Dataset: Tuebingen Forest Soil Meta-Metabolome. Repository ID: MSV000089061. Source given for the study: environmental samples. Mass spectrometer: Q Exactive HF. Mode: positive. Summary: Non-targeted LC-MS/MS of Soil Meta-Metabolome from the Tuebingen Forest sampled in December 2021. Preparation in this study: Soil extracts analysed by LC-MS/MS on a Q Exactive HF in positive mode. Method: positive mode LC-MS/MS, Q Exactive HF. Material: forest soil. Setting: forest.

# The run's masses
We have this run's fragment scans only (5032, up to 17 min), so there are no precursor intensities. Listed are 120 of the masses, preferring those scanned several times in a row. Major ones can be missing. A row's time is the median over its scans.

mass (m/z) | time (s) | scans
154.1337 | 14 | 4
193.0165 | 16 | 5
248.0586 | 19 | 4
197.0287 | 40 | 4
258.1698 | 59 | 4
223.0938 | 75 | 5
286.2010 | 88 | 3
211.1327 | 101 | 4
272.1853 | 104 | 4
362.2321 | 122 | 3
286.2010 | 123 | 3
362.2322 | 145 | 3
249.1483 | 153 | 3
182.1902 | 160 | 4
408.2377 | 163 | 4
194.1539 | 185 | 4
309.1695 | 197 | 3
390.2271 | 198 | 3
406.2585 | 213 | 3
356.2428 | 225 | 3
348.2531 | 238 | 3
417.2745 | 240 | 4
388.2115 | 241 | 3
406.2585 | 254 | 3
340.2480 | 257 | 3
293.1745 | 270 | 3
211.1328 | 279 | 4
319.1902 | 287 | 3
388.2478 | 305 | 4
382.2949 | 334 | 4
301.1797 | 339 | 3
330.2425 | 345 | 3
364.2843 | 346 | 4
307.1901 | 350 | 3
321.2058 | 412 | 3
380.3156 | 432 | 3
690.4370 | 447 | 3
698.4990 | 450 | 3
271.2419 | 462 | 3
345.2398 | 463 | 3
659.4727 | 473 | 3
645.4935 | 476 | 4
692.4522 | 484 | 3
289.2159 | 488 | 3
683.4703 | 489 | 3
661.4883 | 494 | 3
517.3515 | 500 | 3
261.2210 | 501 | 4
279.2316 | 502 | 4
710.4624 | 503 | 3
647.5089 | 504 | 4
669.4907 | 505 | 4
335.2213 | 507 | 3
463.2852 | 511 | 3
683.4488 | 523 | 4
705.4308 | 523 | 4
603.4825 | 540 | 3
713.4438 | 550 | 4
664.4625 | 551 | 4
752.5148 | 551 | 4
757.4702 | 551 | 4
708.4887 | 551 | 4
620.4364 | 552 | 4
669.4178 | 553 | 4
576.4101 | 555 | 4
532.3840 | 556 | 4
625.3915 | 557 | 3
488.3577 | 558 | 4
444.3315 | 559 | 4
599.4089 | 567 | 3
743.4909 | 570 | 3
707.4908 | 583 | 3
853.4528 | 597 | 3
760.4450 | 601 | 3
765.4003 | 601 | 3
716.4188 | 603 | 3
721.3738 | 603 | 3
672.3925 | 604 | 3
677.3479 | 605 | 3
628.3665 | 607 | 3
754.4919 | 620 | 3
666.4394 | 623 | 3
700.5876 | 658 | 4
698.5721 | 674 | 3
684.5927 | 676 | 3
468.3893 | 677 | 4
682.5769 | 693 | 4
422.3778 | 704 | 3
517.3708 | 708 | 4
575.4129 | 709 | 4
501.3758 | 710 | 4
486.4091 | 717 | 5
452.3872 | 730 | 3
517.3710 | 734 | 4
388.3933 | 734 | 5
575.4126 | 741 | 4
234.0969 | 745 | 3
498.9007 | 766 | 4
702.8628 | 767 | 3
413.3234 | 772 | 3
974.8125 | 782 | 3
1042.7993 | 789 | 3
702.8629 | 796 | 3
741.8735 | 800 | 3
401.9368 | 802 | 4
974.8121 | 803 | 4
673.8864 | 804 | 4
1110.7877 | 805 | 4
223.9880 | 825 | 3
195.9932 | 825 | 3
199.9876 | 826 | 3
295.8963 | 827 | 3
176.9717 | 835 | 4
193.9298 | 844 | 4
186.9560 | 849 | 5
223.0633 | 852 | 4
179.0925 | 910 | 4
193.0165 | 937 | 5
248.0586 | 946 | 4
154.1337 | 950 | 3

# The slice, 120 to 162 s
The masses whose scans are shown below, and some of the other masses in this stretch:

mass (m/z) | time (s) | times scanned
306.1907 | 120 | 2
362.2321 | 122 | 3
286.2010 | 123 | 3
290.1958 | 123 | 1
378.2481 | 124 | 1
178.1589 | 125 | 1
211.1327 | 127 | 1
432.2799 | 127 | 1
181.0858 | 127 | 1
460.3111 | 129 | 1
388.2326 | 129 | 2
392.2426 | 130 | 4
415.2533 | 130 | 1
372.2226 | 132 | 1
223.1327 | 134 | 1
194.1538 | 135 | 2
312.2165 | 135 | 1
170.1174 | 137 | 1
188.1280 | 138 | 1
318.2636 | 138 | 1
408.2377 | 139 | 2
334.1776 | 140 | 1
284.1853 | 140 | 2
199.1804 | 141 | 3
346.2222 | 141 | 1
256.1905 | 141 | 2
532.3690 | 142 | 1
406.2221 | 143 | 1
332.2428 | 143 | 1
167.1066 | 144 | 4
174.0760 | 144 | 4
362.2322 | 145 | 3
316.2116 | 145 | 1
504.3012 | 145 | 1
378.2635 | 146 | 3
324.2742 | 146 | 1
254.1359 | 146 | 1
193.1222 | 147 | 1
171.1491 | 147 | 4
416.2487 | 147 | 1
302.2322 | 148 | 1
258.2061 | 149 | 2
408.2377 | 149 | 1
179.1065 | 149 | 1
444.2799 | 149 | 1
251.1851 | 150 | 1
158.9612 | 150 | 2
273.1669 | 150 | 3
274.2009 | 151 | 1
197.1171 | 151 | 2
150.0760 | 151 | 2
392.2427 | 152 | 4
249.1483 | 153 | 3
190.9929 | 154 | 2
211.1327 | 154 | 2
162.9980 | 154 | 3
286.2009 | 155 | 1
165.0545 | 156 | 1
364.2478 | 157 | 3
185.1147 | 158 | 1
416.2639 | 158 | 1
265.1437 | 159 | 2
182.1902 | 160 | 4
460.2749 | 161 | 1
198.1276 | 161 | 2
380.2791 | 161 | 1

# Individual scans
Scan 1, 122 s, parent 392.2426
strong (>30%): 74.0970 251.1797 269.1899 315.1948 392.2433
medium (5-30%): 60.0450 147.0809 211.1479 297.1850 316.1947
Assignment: Ion formula C22H34NO5+; adduct and structure open.
Fragment ions: 392.2433 = C22H34NO5+ (precursor); 297.1850 = C20H25O2+; 269.1899 = C19H25O+; 251.1797 = C19H23+; 211.1479 = C16H19+

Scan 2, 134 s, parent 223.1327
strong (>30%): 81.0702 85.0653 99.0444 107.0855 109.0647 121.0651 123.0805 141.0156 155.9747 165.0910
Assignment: Ion C13H19O3+, likely [M+H]+ of C13H18O3; structure open.
Fragment ions: 165.0910 = C10H13O2+; 123.0805 = C8H11O+; 121.0651 = C8H9O+; 109.0647 = C7H9O+; 107.0855 = C8H11+; 99.0444 = C5H7O2+; 85.0653 = C5H9O+; 81.0702 = C6H9+

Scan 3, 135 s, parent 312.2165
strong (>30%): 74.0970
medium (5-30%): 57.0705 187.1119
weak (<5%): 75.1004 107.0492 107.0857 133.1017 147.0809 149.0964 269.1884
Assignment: Ion formula C17H30NO4+; adduct and structure open.
Fragment ions: 107.0857 = C8H11+; 57.0705 = C4H9+

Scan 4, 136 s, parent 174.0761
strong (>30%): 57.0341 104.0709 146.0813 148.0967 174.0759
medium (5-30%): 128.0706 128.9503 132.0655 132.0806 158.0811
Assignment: Ion formula C7H12NO4+; adduct and structure open.
Fragment ions: 174.0759 = C7H12NO4+ (precursor); 146.0813 = C6H12NO3+; 132.0655 = C5H10NO3+; 128.0706 = C6H10NO2+; 104.0709 = C4H10NO2+; 57.0341 = C3H5O+

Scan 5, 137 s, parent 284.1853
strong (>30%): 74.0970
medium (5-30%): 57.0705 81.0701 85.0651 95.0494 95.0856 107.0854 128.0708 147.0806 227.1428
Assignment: Ion formula C15H26NO4+; adduct and structure open.
Fragment ions: 107.0854 = C8H11+; 95.0856 = C7H11+; 95.0494 = C6H7O+; 85.0651 = C5H9O+; 81.0701 = C6H9+; 57.0705 = C4H9+

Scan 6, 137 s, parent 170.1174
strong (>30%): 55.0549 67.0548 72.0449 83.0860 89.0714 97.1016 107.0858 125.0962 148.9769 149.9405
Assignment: Ion formula C9H16NO2+; adduct and structure open.
Fragment ions: 125.0962 = C8H13O+; 107.0858 = C8H11+; 97.1016 = C7H13+; 83.0860 = C6H11+; 72.0449 = C3H6NO+; 67.0548 = C5H7+; 55.0549 = C4H7+

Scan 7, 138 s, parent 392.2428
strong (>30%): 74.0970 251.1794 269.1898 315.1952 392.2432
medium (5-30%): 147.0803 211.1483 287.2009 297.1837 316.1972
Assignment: Ion formula C22H34NO5+; adduct and structure open. Class: Prenol lipids.
Fragment ions: 392.2432 = C22H34NO5+ (precursor); 315.1952 = C20H27O3+; 287.2009 = C19H27O2+; 269.1898 = C19H25O+; 251.1794 = C19H23+; 211.1483 = C16H19+

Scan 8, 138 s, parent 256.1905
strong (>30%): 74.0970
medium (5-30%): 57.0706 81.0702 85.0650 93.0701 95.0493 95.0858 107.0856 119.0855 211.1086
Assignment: Ion formula C14H26NO3+; adduct and structure open.
Fragment ions: 119.0855 = C9H11+; 107.0856 = C8H11+; 95.0858 = C7H11+; 95.0493 = C6H7O+; 93.0701 = C7H9+; 85.0650 = C5H9O+; 81.0702 = C6H9+; 57.0706 = C4H9+

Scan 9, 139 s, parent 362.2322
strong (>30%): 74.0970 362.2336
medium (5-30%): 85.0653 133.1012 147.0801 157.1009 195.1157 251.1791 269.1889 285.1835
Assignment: Ion formula C21H32NO4+; adduct and structure open.
Fragment ions: 362.2336 = C21H32NO4+ (precursor); 251.1791 = C19H23+; 85.0653 = C5H9O+; 74.0970 = C4H12N+

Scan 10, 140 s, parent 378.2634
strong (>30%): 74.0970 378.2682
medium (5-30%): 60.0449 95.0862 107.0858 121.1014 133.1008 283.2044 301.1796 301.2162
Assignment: Ion formula C22H36NO4+; adduct and structure open.
Fragment ions: 378.2682 = C22H36NO4+ (precursor); 301.2162 = C20H29O2+; 301.1796 = C19H25O3+; 107.0858 = C8H11+; 95.0862 = C7H11+

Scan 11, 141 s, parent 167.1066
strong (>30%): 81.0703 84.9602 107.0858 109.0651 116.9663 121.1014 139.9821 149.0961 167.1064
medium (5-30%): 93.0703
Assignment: Ion C10H15O2+, likely [M+H]+ of C10H14O2; structure open.
Fragment ions: 167.1064 = C10H15O2+ (precursor); 109.0651 = C7H9O+; 107.0858 = C8H11+; 93.0703 = C7H9+; 81.0703 = C6H9+

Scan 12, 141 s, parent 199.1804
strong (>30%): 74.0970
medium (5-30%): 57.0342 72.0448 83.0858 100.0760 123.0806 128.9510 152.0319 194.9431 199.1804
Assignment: Ion C11H23N2O+, likely [M+H]+ of C11H22N2O; structure open.
Fragment ions: 199.1804 = C11H23N2O+ (precursor); 100.0760 = C5H10NO+; 83.0858 = C6H11+; 74.0970 = C4H12N+; 72.0448 = C3H6NO+; 57.0342 = C3H5O+
Chance of each structure for C11H22N2O [M+H]+: 3-cyclohexyl-1,1-diethylurea, CCN(CC)C(=O)NC1CCCCC1 0.45; not listed 0.55

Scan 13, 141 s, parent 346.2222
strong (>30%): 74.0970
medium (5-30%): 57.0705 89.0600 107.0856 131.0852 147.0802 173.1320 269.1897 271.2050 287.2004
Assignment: Ion formula C17H32NO6+; adduct and structure open. This scan alone may not settle the call.
Fragment ions: 107.0856 = C8H11+; 89.0600 = C4H9O2+; 57.0705 = C4H9+

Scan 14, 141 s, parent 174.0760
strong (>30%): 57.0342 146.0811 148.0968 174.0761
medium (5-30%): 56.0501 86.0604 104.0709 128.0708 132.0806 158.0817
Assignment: Ion formula C7H12NO4+; adduct and structure open.
Fragment ions: 174.0761 = C7H12NO4+ (precursor); 146.0811 = C6H12NO3+; 128.0708 = C6H10NO2+; 104.0709 = C4H10NO2+; 86.0604 = C4H8NO+; 57.0342 = C3H5O+; 56.0501 = C3H6N+

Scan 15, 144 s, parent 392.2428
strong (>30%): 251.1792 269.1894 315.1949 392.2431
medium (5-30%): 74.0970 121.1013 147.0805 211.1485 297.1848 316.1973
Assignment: Ion formula C22H34NO5+; adduct and structure open. Class: Prenol lipids.
Fragment ions: 392.2431 = C22H34NO5+ (precursor); 315.1949 = C20H27O3+; 297.1848 = C20H25O2+; 269.1894 = C19H25O+; 251.1792 = C19H23+; 211.1485 = C16H19+

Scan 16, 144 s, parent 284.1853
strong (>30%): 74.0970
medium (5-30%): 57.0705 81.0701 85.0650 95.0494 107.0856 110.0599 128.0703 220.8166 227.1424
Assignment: Ion formula C15H26NO4+; adduct and structure open.
Fragment ions: 107.0856 = C8H11+; 95.0494 = C6H7O+; 85.0650 = C5H9O+; 81.0701 = C6H9+; 57.0705 = C4H9+

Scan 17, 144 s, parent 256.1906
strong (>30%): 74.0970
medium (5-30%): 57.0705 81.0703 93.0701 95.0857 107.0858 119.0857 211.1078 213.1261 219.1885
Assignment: Ion formula C14H26NO3+; adduct and structure open.
Fragment ions: 119.0857 = C9H11+; 107.0858 = C8H11+; 95.0857 = C7H11+; 93.0701 = C7H9+; 81.0703 = C6H9+; 57.0705 = C4H9+

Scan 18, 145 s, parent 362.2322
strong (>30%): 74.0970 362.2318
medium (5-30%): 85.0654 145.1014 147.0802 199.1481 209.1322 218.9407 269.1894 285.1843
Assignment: Ion formula C21H32NO4+; adduct and structure open.
Fragment ions: 362.2318 = C21H32NO4+ (precursor); 285.1843 = C19H25O2+; 269.1894 = C19H25O+; 199.1481 = C15H19+; 85.0654 = C5H9O+; 74.0970 = C4H12N+

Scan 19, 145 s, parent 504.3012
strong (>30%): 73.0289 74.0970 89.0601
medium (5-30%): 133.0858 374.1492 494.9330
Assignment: Ion formula C21H46NO12+; adduct and structure open. This scan alone may not settle the call.
Fragment ions: 89.0601 = C4H9O2+; 73.0289 = C3H5O2+

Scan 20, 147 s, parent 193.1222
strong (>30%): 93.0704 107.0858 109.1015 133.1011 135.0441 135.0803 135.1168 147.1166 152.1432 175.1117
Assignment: Ion formula C12H17O2+; adduct and structure open.
Fragment ions: 175.1117 = C12H15O+; 135.0803 = C9H11O+; 135.0441 = C8H7O2+; 109.1015 = C8H13+; 107.0858 = C8H11+; 93.0704 = C7H9+

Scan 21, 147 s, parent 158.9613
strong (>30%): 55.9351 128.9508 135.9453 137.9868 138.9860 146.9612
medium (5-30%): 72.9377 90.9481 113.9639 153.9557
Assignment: Reads as inorganic or metal-containing ion.

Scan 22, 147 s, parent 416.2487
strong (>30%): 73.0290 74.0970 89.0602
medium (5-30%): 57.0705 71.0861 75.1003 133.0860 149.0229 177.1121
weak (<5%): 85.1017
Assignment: Best ion formula, uncertain: C17H38NO10+.
Fragment ions: 177.1121 = C8H17O4+; 149.0229 = C8H5O3+; 89.0602 = C4H9O2+; 85.1017 = C6H13+; 73.0290 = C3H5O2+; 71.0861 = C5H11+; 57.0705 = C4H9+

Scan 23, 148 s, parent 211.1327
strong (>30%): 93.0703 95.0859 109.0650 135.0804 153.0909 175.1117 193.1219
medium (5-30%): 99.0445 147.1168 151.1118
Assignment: Ion C12H19O3+, likely [M+H]+ of C12H18O3; structure open.
Fragment ions: 193.1219 = C12H17O2+; 175.1117 = C12H15O+; 153.0909 = C9H13O2+; 151.1118 = C10H15O+; 135.0804 = C9H11O+; 109.0650 = C7H9O+; 99.0445 = C5H7O2+; 95.0859 = C7H11+; 93.0703 = C7H9+

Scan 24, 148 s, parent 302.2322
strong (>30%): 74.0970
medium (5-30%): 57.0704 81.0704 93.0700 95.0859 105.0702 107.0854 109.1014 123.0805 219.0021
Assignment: Best ion formula, uncertain: C16H32NO4+.
Fragment ions: 123.0805 = C8H11O+; 109.1014 = C8H13+; 107.0854 = C8H11+; 105.0702 = C8H9+; 95.0859 = C7H11+; 93.0700 = C7H9+; 81.0704 = C6H9+; 74.0970 = C4H12N+; 57.0704 = C4H9+

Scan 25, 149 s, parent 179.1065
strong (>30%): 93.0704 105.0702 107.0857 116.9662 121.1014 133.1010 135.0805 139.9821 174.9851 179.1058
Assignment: Ion formula C11H15O2+; adduct and structure open.
Fragment ions: 179.1058 = C11H15O2+ (precursor); 135.0805 = C9H11O+; 107.0857 = C8H11+; 105.0702 = C8H9+; 93.0704 = C7H9+

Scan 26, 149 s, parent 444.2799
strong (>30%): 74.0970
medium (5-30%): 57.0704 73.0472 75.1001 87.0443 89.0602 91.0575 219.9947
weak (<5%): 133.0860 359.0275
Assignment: Small ions: 89.0602 C4H9O2+, 87.0443 C4H7O2+, 57.0704 C4H9+.

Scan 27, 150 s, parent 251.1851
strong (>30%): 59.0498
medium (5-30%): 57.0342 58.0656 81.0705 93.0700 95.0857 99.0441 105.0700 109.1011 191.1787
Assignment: Ion C12H27O5+, likely [M+H]+ of C12H26O5; structure open.
Fragment ions: 109.1011 = C8H13+; 105.0700 = C8H9+; 99.0441 = C5H7O2+; 95.0857 = C7H11+; 93.0700 = C7H9+; 81.0705 = C6H9+; 59.0498 = C3H7O+; 57.0342 = C3H5O+
Chance of each structure for C12H26O5 [M+H]+: Tetrapropylene glycol, CC(O)COC(C)COC(C)COC(C)CO 0.38; CC(O)COC(C)COCC(C)OCC(C)O 0.06; not listed 0.56

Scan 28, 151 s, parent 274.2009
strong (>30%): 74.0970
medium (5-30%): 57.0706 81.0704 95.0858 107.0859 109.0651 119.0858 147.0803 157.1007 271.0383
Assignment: Best ion formula, uncertain: C14H28NO4+.
Fragment ions: 119.0858 = C9H11+; 109.0651 = C7H9O+; 107.0859 = C8H11+; 95.0858 = C7H11+; 81.0704 = C6H9+; 74.0970 = C4H12N+; 57.0706 = C4H9+

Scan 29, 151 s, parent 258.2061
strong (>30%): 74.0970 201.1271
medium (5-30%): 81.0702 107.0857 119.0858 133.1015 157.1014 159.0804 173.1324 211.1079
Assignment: Best ion formula, uncertain: C14H28NO3+.
Fragment ions: 119.0858 = C9H11+; 107.0857 = C8H11+; 81.0702 = C6H9+

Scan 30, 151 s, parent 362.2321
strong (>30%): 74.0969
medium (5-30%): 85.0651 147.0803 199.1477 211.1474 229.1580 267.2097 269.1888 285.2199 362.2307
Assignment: Ion formula C21H32NO4+; adduct and structure open.
Fragment ions: 362.2307 = C21H32NO4+ (precursor); 229.1580 = C16H21O+; 211.1474 = C16H19+; 199.1477 = C15H19+; 85.0651 = C5H9O+; 74.0969 = C4H12N+

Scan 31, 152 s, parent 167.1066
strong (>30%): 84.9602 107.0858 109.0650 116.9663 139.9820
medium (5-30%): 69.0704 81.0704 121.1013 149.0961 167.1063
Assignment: Ion C10H15O2+, likely [M+H]+ of C10H14O2; structure open.

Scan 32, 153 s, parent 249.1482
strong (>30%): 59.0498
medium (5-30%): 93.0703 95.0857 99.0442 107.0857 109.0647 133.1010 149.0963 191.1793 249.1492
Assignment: Ion C15H21O3+, likely [M+H]+ of C15H20O3; structure open.
Fragment ions: 249.1492 = C15H21O3+ (precursor); 109.0647 = C7H9O+; 107.0857 = C8H11+; 99.0442 = C5H7O2+; 95.0857 = C7H11+; 93.0703 = C7H9+; 59.0498 = C3H7O+

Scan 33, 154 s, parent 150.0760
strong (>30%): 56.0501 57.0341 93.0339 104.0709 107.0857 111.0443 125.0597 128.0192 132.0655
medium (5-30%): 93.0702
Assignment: Ion C5H12NO4+, likely [M+H]+ of C5H11NO4; structure open. Much of the strong signal is not assigned to this ion.

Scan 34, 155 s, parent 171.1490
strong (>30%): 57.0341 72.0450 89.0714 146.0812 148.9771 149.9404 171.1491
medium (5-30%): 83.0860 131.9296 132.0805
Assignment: Ion C9H19N2O+, likely [M+H]+ of C9H18N2O; structure open.
Fragment ions: 171.1491 = C9H19N2O+ (precursor); 89.0714 = C3H9N2O+; 83.0860 = C6H11+; 72.0450 = C3H6NO+; 57.0341 = C3H5O+

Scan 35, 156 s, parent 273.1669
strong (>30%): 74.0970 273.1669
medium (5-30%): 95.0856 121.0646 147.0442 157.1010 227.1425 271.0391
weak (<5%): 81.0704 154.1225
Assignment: Elutes with scan 27, and the two masses fit one molecule, C12H26O5, as [M+H]+ there and [M+Na]+ here. The ion is then C12H26NaO5+.

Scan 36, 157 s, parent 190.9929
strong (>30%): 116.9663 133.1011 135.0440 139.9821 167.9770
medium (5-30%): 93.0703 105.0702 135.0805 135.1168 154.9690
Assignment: Reads as inorganic or metal-containing ion.

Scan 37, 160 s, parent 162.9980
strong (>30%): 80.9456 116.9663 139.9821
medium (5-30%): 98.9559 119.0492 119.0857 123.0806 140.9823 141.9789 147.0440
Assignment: Reads as inorganic or metal-containing ion. This scan alone may not settle the call.

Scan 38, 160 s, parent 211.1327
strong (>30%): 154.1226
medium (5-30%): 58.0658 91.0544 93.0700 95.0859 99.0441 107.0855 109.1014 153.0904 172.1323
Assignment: Ion C12H19O3+, likely [M+H]+ of C12H18O3; structure open.
Fragment ions: 153.0904 = C9H13O2+; 109.1014 = C8H13+; 107.0855 = C8H11+; 99.0441 = C5H7O2+; 95.0859 = C7H11+; 93.0700 = C7H9+; 91.0544 = C7H7+

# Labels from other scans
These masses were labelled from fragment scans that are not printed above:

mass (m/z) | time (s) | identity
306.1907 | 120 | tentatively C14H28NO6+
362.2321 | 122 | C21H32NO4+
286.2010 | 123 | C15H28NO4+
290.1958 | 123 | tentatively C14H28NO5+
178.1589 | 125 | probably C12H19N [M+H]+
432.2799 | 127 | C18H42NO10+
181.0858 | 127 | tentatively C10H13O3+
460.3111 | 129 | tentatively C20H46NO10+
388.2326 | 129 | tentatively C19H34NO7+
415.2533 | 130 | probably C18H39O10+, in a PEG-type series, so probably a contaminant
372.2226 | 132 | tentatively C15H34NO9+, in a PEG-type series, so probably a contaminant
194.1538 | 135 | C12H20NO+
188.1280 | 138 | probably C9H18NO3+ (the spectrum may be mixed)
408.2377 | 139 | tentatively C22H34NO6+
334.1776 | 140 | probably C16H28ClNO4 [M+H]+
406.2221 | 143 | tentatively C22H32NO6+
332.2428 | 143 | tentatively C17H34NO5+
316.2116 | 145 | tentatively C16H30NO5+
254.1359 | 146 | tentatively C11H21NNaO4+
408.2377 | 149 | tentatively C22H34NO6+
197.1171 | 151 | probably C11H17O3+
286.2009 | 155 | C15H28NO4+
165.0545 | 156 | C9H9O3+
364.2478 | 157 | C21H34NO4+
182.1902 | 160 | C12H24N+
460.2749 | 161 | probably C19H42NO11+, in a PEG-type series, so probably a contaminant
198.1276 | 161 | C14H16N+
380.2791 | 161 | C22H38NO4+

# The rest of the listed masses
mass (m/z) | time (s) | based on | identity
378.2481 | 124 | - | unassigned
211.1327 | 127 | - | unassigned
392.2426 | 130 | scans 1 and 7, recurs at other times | C22H34NO5+ (perhaps background, or a peak's tail)
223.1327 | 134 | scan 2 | probably C13H18O3 [M+H]+
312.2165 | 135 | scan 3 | C17H30NO4+
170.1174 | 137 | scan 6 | C9H16NO2+
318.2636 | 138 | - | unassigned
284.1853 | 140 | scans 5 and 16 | C15H26NO4+
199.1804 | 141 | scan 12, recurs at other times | probably C11H22N2O [M+H]+ (perhaps background, or a peak's tail)
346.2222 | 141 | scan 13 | probably C17H32NO6+
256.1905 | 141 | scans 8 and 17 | C14H26NO3+
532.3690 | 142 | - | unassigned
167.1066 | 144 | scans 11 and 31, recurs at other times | probably C10H14O2 [M+H]+ (perhaps background, or a peak's tail)
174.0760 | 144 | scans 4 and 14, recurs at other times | C7H12NO4+ (perhaps background, or a peak's tail)
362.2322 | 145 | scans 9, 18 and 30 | C21H32NO4+
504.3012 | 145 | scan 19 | probably C21H46NO12+, in a PEG-type series, so probably a contaminant
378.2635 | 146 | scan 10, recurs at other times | C22H36NO4+ (perhaps background, or a peak's tail)
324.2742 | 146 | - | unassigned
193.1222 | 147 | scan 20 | C12H17O2+
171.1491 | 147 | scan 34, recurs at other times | probably C9H18N2O [M+H]+ (perhaps background, or a peak's tail)
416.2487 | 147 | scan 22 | tentatively C17H38NO10+, in a PEG-type series, so probably a contaminant
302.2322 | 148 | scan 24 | tentatively C16H32NO4+
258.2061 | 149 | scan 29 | tentatively C14H28NO3+
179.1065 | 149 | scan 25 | C11H15O2+
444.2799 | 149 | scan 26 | unassigned
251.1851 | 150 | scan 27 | probably C12H26O5 [M+H]+
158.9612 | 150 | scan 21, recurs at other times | probably an inorganic or metal-containing ion (perhaps background, or a peak's tail)
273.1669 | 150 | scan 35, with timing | probably [M+Na]+ of the molecule that gives 251.1851 (C12H26O5)
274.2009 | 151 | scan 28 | tentatively C14H28NO4+
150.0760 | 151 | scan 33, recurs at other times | probably C5H11NO4 [M+H]+ (the spectrum may be mixed) (perhaps background, or a peak's tail)
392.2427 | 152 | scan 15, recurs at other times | C22H34NO5+ (perhaps background, or a peak's tail)
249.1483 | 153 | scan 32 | probably C15H20O3 [M+H]+
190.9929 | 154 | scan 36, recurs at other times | probably an inorganic or metal-containing ion (perhaps background, or a peak's tail)
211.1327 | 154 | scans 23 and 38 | probably C12H18O3 [M+H]+
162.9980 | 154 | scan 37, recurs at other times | probably an inorganic or metal-containing ion (perhaps background, or a peak's tail)
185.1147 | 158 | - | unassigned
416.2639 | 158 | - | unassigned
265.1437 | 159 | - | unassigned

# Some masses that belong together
- At 150 s, 2 masses probably come from one molecule, C12H26O5: 251.1851 [M+H]+ and 273.1669 [M+Na]+.